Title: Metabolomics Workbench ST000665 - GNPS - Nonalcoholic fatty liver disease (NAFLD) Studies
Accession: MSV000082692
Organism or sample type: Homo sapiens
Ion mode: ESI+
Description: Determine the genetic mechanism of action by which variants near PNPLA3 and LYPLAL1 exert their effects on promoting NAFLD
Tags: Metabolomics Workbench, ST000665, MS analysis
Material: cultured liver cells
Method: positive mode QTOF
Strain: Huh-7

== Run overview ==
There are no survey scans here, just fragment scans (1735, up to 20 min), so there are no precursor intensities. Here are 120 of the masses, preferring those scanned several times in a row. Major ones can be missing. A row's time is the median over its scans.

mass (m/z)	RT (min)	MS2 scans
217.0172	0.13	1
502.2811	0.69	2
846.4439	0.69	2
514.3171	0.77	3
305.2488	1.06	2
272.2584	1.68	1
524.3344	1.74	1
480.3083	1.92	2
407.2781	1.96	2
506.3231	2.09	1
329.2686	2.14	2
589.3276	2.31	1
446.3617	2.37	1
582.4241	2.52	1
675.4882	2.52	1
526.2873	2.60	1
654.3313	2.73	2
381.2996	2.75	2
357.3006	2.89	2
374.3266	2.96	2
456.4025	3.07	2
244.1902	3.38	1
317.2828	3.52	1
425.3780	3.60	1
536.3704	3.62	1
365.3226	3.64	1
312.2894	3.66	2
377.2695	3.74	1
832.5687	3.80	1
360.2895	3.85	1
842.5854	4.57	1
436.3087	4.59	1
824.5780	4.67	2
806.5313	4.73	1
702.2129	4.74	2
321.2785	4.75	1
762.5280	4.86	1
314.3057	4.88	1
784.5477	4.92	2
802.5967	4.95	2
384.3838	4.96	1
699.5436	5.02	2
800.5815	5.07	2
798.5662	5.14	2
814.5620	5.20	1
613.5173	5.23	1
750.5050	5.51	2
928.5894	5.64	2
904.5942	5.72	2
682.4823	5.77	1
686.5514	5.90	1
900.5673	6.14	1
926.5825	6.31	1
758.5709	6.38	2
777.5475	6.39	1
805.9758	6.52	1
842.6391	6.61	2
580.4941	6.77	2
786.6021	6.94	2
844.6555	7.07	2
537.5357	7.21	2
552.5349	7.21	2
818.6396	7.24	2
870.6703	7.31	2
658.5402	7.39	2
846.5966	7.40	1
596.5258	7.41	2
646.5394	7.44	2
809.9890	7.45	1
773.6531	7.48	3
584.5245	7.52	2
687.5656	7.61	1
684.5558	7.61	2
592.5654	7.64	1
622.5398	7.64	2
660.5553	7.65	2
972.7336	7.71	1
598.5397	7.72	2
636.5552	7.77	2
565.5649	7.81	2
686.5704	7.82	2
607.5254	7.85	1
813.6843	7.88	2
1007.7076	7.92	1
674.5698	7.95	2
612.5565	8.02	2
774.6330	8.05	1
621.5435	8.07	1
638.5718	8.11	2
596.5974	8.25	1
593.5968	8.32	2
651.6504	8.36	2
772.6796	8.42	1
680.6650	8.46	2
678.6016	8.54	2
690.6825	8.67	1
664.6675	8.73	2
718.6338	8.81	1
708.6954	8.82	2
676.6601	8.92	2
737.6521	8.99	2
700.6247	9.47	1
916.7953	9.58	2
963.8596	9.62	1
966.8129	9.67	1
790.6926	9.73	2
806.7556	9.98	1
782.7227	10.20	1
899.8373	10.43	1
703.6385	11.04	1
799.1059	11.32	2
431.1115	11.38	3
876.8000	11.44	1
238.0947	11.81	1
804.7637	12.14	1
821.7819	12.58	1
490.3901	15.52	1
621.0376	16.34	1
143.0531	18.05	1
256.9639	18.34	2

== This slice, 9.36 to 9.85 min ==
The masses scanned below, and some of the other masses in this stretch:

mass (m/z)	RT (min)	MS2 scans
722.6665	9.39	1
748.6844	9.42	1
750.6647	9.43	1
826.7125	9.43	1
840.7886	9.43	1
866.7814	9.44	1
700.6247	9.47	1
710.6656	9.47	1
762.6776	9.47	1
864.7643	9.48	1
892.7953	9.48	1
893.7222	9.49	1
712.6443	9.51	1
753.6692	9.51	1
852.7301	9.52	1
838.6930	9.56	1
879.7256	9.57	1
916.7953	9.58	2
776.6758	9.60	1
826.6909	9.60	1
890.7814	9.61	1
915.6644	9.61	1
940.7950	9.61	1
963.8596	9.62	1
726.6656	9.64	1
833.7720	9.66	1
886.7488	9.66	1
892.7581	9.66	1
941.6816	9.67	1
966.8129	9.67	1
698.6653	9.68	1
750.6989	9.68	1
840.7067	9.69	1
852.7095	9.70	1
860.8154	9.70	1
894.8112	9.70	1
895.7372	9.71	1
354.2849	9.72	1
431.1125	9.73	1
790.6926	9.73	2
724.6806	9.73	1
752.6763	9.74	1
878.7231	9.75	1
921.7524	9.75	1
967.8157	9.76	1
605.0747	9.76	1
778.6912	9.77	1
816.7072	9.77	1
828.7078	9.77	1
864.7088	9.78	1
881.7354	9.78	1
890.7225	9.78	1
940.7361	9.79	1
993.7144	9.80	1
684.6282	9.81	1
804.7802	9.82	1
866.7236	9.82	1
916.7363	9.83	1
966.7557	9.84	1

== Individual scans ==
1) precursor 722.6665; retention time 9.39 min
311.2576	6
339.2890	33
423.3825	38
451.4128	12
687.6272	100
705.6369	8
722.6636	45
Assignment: diacylglycerol; DG 18:1_24:1; C45H84O5; [M+NH4]+. Double-bond positions are not determined.
Assigned peaks: 311.2576: C19H35O3+; 339.2890: C21H39O3+; 423.3825: C27H51O3+; 451.4128: C29H55O3+; 687.6272: C45H83O4+ loss of H2O + NH3; 705.6369: C45H85O5+ loss of NH3; 722.6636: precursor

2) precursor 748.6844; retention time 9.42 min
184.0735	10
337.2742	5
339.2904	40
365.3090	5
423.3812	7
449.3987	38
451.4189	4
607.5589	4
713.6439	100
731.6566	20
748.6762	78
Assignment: Fragments are those of a diacylglycerol. Mass fits DG 18:1_26:2, C47H86O5, as [M+NH4]+. Chain lengths come from the fragments; sn-positions and double-bond positions are open.
Assigned peaks: 337.2742: C21H37O3+; 339.2904: C21H39O3+; 449.3987: C29H53O3+; 713.6439: C47H85O4+ loss of H2O + NH3; 731.6566: C47H87O5+ loss of NH3; 748.6762: precursor

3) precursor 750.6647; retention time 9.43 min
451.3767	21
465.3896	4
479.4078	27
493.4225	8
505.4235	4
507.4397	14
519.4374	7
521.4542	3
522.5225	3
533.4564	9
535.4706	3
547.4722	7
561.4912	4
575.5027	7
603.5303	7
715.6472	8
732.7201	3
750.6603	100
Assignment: Composition C46H88NO6+; not identified further. (p = 0.99). Class: Glycerolipids.
Assigned peaks: 451.3767: C28H51O4+; 479.4078: C30H55O4+; 505.4235: C32H57O4+; 507.4397: C32H59O4+; 521.4542: C33H61O4+; 522.5225: C34H68NO2+; 533.4564: C34H61O4+; 535.4706: C34H63O4+; 547.4722: C35H63O4+; 561.4912: C36H65O4+; 575.5027: C37H67O4+; 715.6472: C46H85NO4+•; 750.6603: precursor

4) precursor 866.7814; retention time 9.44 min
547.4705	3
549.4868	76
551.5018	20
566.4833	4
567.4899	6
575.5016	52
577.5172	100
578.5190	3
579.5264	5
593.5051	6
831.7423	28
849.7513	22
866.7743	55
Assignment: C53H100O7, [M+NH4]+: TG 50:1;O or an isomer (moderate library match). Only the total of carbons and double bonds is known.
Assigned peaks: 549.4868: C35H65O4+; 577.5172: C37H69O4+; 831.7423: C53H99O6+ loss of H2O + NH3; 866.7743: precursor

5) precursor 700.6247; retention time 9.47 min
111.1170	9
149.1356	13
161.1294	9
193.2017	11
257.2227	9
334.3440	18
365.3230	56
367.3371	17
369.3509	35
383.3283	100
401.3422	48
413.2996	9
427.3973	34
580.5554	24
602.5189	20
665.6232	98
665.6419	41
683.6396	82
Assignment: Tentative composition C45H82NO4+.

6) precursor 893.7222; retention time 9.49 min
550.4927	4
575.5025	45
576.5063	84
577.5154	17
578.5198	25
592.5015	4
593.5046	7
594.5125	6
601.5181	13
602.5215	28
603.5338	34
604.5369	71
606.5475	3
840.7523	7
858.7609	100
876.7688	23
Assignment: Appears at about the same time as scan 4, and the two masses fit one molecule, C53H100O7, as [M+NH4]+ there and [M+2Na-H]+ here. From this scan alone: Composition C55H98NaO7+; not identified further. This ion alone may not settle the call.

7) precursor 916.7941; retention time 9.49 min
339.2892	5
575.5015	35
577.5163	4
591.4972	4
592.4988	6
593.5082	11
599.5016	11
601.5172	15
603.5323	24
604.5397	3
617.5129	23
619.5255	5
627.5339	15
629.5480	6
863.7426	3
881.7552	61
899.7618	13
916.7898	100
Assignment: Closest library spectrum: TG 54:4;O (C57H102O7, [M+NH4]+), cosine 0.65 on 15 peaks; too weak to name it. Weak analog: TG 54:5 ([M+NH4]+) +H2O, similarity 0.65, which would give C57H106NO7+. Losses from the precursor: H2O + NH3 to 881.7552.

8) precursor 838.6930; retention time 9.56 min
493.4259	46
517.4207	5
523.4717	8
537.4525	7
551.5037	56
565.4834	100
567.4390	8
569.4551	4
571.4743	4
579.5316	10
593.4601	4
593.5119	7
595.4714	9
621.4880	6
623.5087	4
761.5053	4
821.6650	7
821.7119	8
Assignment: triacylglycerol; TG 50:7; C53H88O6; [M+NH4]+. Sum composition; the individual chains are not resolved.
Assigned peaks: 493.4259: C31H57O4+; 523.4717: C33H63O4+; 537.4525: C33H61O5+; 551.5037: C35H67O4+; 565.4834: C35H65O5+; 567.4390: C37H59O4+; 593.5119: C37H69O5+; 595.4714: C39H63O4+; 621.4880: C41H65O4+; 821.6650: C53H89O6+ loss of NH3

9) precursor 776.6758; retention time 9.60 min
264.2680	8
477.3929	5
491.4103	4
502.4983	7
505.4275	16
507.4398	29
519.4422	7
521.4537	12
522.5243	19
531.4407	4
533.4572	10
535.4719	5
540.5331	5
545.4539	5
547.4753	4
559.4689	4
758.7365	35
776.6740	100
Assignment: Composition C48H90NO6+; not identified further. (p = 0.99). Class: Glycerolipids.
Assigned peaks: 264.2680: C18H34N+; 477.3929: C30H53O4+; 491.4103: C31H55O4+; 502.4983: C34H64NO+; 505.4275: C32H57O4+; 507.4398: C32H59O4+; 519.4422: C33H59O4+; 522.5243: C34H68NO2+; 531.4407: C34H59O4+; 533.4572: C34H61O4+; 535.4719: C34H63O4+; 540.5331: C34H70NO3+; 545.4539: C35H61O4+; 547.4753: C35H63O4+; 776.6740: precursor

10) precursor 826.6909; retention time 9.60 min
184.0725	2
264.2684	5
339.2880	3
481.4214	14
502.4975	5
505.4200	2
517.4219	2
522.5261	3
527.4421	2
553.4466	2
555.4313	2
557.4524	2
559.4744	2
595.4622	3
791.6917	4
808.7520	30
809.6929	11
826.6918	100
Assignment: Tentative composition C52H92NO6+.

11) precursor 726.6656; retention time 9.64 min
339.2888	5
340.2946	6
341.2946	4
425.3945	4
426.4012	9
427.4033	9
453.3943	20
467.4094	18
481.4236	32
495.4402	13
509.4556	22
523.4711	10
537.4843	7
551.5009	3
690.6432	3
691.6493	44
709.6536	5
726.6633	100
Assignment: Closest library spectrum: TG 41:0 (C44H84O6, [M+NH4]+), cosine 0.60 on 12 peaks; too weak to name it.

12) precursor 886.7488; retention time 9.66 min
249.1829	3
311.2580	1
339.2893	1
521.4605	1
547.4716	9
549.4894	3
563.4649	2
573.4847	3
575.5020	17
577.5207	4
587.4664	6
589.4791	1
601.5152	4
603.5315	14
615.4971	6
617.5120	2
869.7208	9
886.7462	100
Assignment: Tentative composition C55H100NO7+.
Assigned peaks: 311.2580: C19H35O3+; 339.2893: C21H39O3+; 547.4716: C35H63O4+; 549.4894: C35H65O4+; 563.4649: C35H63O5+; 575.5020: C37H67O4+; 577.5207: C37H69O4+; 587.4664: C37H63O5+; 615.4971: C39H67O5+; 617.5120: C39H69O5+; 869.7208: C55H97O7+ loss of NH3; 886.7462: precursor

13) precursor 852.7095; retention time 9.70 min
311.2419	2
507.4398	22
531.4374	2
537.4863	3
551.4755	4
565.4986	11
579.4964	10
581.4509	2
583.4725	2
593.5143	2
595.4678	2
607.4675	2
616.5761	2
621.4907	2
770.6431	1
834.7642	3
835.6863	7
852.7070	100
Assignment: Ion C54H94NO6+, likely [M+NH4]+ of C54H90O6; structure open. (p = 0.90). Class: Glycerolipids.
Assigned peaks: 507.4398: C32H59O4+; 537.4863: C34H65O4+; 565.4986: C39H65O2+; 579.4964: C36H67O5+; 583.4725: C38H63O4+; 593.5143: C37H69O5+; 621.4907: C41H65O4+; 835.6863: C54H91O6+ loss of NH3; 852.7070: precursor

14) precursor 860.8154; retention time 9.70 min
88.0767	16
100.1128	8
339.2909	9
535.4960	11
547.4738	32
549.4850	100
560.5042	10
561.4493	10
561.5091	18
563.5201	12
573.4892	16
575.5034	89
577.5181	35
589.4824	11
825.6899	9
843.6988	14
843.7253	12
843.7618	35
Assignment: By mass alone: 100.1128 C6H14N+, 88.0767 C4H10NO+.

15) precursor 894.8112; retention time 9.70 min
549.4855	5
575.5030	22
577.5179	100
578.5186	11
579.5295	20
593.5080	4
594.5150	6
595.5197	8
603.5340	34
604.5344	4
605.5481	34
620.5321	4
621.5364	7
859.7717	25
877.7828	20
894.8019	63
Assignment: C55H104O7, [M+NH4]+: TG 52:1;O or an isomer (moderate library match). Sum composition; the individual chains are not resolved. Class: triacylglycerol.
Assigned peaks: 577.5179: C37H69O4+; 605.5481: C39H73O4+; 859.7717: C55H103O6+ loss of H2O + NH3

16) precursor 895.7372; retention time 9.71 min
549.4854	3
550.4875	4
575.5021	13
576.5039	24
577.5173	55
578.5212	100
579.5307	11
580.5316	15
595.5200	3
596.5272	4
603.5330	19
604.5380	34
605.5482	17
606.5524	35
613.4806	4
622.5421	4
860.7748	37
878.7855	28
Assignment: Composition C55H100NaO7+; not identified further. This ion alone may not settle the call.

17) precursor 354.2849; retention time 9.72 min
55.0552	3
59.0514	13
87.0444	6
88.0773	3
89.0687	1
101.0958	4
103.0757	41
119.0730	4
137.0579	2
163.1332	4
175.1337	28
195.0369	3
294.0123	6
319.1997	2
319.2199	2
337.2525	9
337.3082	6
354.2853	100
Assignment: Ion C17H40NO6+, likely [M+NH4]+ of C17H36O6; structure open. (p = 0.82). Class: Organooxygen compounds.
Candidates for C17H36O6 [M+NH4]+, with the chance of each: CCCCOCCOCCOCOCCOCCOCCCC, p=36%; other, p=64%
Assigned peaks: 55.0552: C4H7+; 87.0444: C4H7O2+; 101.0958: C6H13O+; 103.0757: C5H11O2+; 163.1332: C8H19O3+; 175.1337: C9H19O3+; 354.2853: precursor

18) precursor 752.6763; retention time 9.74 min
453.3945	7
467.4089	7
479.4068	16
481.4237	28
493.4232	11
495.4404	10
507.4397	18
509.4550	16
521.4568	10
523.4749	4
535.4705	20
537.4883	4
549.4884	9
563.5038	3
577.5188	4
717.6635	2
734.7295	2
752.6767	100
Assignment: triacylglycerol; TG 43:1; C46H86O6; [M+NH4]+. Only the total of carbons and double bonds is known.
Assigned peaks: 453.3945: C28H53O4+; 467.4089: C29H55O4+; 481.4237: C30H57O4+; 493.4232: C31H57O4+; 495.4404: C31H59O4+; 507.4397: C32H59O4+; 509.4550: C32H61O4+; 521.4568: C33H61O4+; 523.4749: C33H63O4+; 535.4705: C34H63O4+; 537.4883: C34H65O4+; 549.4884: C35H65O4+; 563.5038: C36H67O4+; 577.5188: C37H69O4+; 752.6767: precursor

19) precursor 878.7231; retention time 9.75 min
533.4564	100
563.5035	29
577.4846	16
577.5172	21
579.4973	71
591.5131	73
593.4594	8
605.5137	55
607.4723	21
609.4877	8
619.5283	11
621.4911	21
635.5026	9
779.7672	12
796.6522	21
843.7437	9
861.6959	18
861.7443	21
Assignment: triacylglycerol; TG 53:8; C56H92O6; [M+NH4]+. Sum composition; the individual chains are not resolved.
Assigned peaks: 533.4564: C34H61O4+; 563.5035: C36H67O4+; 577.4846: C36H65O5+; 577.5172: C37H69O4+; 579.4973: C36H67O5+; 591.5131: C41H67O2+; 593.4594: C39H61O4+; 605.5137: C38H69O5+; 607.4723: C40H63O4+; 609.4877: C40H65O4+; 619.5283: C39H71O5+; 621.4911: C41H65O4+; 635.5026: C42H67O4+; 861.6959: C56H93O6+ loss of NH3

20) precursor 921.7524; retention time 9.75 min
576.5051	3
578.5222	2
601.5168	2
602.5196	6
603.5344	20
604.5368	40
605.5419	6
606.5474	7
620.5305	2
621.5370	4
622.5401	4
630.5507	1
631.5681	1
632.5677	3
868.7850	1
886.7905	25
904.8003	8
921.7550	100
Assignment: Appears at about the same time as scan 15, and together they fit one molecule, C55H104O7, as [M+NH4]+ there and [M+2Na-H]+ here. From this scan alone: Composition C57H102NaO7+; not identified further. This ion alone may not settle the call.

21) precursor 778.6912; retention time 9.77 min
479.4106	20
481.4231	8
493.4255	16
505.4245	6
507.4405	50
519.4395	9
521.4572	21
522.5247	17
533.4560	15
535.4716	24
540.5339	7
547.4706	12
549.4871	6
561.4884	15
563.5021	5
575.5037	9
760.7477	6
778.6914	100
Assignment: Composition C48H92NO6+; not identified further. (p = 1.00). Class: Glycerolipids.
Assigned peaks: 479.4106: C30H55O4+; 481.4231: C30H57O4+; 493.4255: C31H57O4+; 505.4245: C32H57O4+; 507.4405: C32H59O4+; 519.4395: C33H59O4+; 521.4572: C33H61O4+; 522.5247: C34H68NO2+; 533.4560: C34H61O4+; 535.4716: C34H63O4+; 540.5339: C34H70NO3+; 547.4706: C35H63O4+; 549.4871: C35H65O4+; 561.4884: C36H65O4+; 563.5021: C36H67O4+; 575.5037: C37H67O4+; 778.6914: precursor

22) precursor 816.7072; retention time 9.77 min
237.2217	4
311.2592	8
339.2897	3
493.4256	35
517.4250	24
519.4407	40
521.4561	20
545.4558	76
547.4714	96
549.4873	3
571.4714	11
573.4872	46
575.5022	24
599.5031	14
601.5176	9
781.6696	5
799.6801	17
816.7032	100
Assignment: triacylglycerol; TG 48:4; C51H90O6; [M+NH4]+. Only the total of carbons and double bonds is known.
Assigned peaks: 311.2592: C19H35O3+; 493.4256: C31H57O4+; 517.4250: C33H57O4+; 519.4407: C33H59O4+; 521.4561: C33H61O4+; 545.4558: C35H61O4+; 547.4714: C35H63O4+; 571.4714: C37H63O4+; 573.4872: C37H65O4+; 575.5022: C37H67O4+; 599.5031: C39H67O4+; 601.5176: C39H69O4+; 781.6696: C51H89O5+ loss of H2O + NH3; 799.6801: C51H91O6+ loss of NH3; 816.7032: precursor

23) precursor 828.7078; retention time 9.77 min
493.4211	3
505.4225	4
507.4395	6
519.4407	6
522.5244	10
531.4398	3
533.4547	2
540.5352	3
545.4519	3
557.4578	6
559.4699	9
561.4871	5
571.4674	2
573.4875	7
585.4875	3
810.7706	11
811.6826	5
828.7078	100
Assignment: Composition C52H94NO6+; not identified further. (p = 0.98). Class: Glycerolipids.
Assigned peaks: 507.4395: C32H59O4+; 519.4407: C33H59O4+; 522.5244: C34H68NO2+; 531.4398: C34H59O4+; 533.4547: C34H61O4+; 540.5352: C34H70NO3+; 557.4578: C36H61O4+; 559.4699: C36H63O4+; 561.4871: C36H65O4+; 573.4875: C37H65O4+; 585.4875: C38H65O4+; 811.6826: C52H91O6+ loss of NH3; 828.7078: precursor

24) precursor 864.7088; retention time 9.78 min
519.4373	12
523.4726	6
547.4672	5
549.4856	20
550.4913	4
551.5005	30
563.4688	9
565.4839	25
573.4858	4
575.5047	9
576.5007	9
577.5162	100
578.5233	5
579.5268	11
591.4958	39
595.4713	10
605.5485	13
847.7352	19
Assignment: Tentative composition C53H95NNaO6+. This ion alone may not settle the call. (p = 0.78).
Assigned peaks: 519.4373: C31H60NaO4+; 547.4672: C33H64NaO4+; 551.5005: C33H68NaO4+; 577.5162: C35H70NaO4+

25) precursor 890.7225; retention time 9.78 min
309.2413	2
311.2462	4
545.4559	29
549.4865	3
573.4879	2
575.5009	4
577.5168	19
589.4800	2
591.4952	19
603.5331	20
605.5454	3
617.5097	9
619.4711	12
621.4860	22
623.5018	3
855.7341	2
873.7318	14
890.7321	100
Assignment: triacylglycerol; TG 54:9; C57H92O6; [M+NH4]+. Sum composition; the individual chains are not resolved.
Assigned peaks: 309.2413: C19H33O3+; 545.4559: C35H61O4+; 549.4865: C35H65O4+; 573.4879: C37H65O4+; 575.5009: C37H67O4+; 577.5168: C37H69O4+; 589.4800: C37H65O5+; 603.5331: C39H71O4+; 619.4711: C41H63O4+; 621.4860: C41H65O4+; 623.5018: C41H67O4+; 890.7321: precursor

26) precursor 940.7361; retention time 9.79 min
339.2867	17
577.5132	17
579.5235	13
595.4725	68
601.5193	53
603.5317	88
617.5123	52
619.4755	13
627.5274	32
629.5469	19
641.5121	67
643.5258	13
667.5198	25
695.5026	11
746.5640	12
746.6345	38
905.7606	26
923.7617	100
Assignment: Composition C61H98NO6+; not identified further. (p = 0.98). Class: Glycerolipids.
Assigned peaks: 595.4725: C39H63O4+; 601.5193: C39H69O4+; 641.5121: C41H69O5+; 667.5198: C42H69NO5+•; 695.5026: C47H67O4+; 746.6345: C46H84NO6+

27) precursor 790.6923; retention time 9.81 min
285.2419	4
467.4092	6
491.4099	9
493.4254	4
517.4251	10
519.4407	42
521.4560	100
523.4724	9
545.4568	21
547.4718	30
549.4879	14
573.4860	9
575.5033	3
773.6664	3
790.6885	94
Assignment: Lipid: TG 46:3 (C49H88O6, [M+NH4]+).
Assigned peaks: 467.4092: C29H55O4+; 491.4099: C31H55O4+; 493.4254: C31H57O4+; 517.4251: C33H57O4+; 519.4407: C33H59O4+; 521.4560: C33H61O4+; 523.4724: C33H63O4+; 545.4568: C35H61O4+; 547.4718: C35H63O4+; 549.4879: C35H65O4+; 573.4860: C37H65O4+; 790.6885: precursor

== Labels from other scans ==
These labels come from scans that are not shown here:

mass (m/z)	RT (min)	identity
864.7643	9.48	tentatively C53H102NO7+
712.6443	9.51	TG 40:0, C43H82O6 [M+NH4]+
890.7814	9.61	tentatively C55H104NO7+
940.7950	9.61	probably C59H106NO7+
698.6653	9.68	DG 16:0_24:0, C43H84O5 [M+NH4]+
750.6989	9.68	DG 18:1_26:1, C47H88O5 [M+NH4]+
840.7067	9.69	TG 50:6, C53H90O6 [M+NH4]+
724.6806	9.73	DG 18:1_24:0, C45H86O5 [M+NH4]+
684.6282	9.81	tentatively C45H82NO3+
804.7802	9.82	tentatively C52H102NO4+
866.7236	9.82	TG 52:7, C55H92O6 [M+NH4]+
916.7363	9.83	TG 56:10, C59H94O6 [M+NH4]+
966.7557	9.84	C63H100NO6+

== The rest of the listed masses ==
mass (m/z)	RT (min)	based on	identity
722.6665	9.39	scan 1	DG 18:1_24:1, C45H84O5 [M+NH4]+
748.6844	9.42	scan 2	DG 18:1_26:2, C47H86O5 [M+NH4]+
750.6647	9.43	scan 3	C46H88NO6+
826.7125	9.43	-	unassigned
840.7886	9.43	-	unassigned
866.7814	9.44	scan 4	tentatively TG 50:1;O or an isomer, C53H100O7 [M+NH4]+
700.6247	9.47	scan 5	tentatively C45H82NO4+
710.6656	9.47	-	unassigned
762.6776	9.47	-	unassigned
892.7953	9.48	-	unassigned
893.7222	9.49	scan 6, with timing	probably C55H98NaO7+, though it may just be [M+2Na-H]+ of the molecule that gives 866.7814 (tentatively TG 50:1;O or an isomer)
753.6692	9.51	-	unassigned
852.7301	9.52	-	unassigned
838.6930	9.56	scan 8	TG 50:7, C53H88O6 [M+NH4]+
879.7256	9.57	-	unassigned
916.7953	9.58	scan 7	unassigned
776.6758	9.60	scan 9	C48H90NO6+
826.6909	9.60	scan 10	tentatively C52H92NO6+
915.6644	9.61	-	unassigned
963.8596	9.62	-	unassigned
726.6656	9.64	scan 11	unassigned
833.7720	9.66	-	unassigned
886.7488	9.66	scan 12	tentatively C55H100NO7+
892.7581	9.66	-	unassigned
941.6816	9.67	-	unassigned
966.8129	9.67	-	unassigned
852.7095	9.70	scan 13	probably C54H90O6 [M+NH4]+
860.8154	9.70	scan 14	unassigned
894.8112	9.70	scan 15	tentatively TG 52:1;O or an isomer, C55H104O7 [M+NH4]+
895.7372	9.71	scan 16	probably C55H100NaO7+
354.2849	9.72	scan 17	probably C17H36O6 [M+NH4]+
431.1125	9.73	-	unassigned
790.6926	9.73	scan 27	TG 46:3, C49H88O6 [M+NH4]+
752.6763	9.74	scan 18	TG 43:1, C46H86O6 [M+NH4]+
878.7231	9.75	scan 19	TG 53:8, C56H92O6 [M+NH4]+
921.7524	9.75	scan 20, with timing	probably C57H102NaO7+, though it may just be [M+2Na-H]+ of the molecule that gives 894.8112 (tentatively TG 52:1;O or an isomer)
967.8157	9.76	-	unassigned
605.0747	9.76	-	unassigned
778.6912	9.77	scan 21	C48H92NO6+
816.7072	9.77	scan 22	TG 48:4, C51H90O6 [M+NH4]+
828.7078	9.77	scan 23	C52H94NO6+
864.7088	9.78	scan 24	tentatively C53H95NNaO6+
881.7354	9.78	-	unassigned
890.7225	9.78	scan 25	TG 54:9, C57H92O6 [M+NH4]+
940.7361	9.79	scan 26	C61H98NO6+
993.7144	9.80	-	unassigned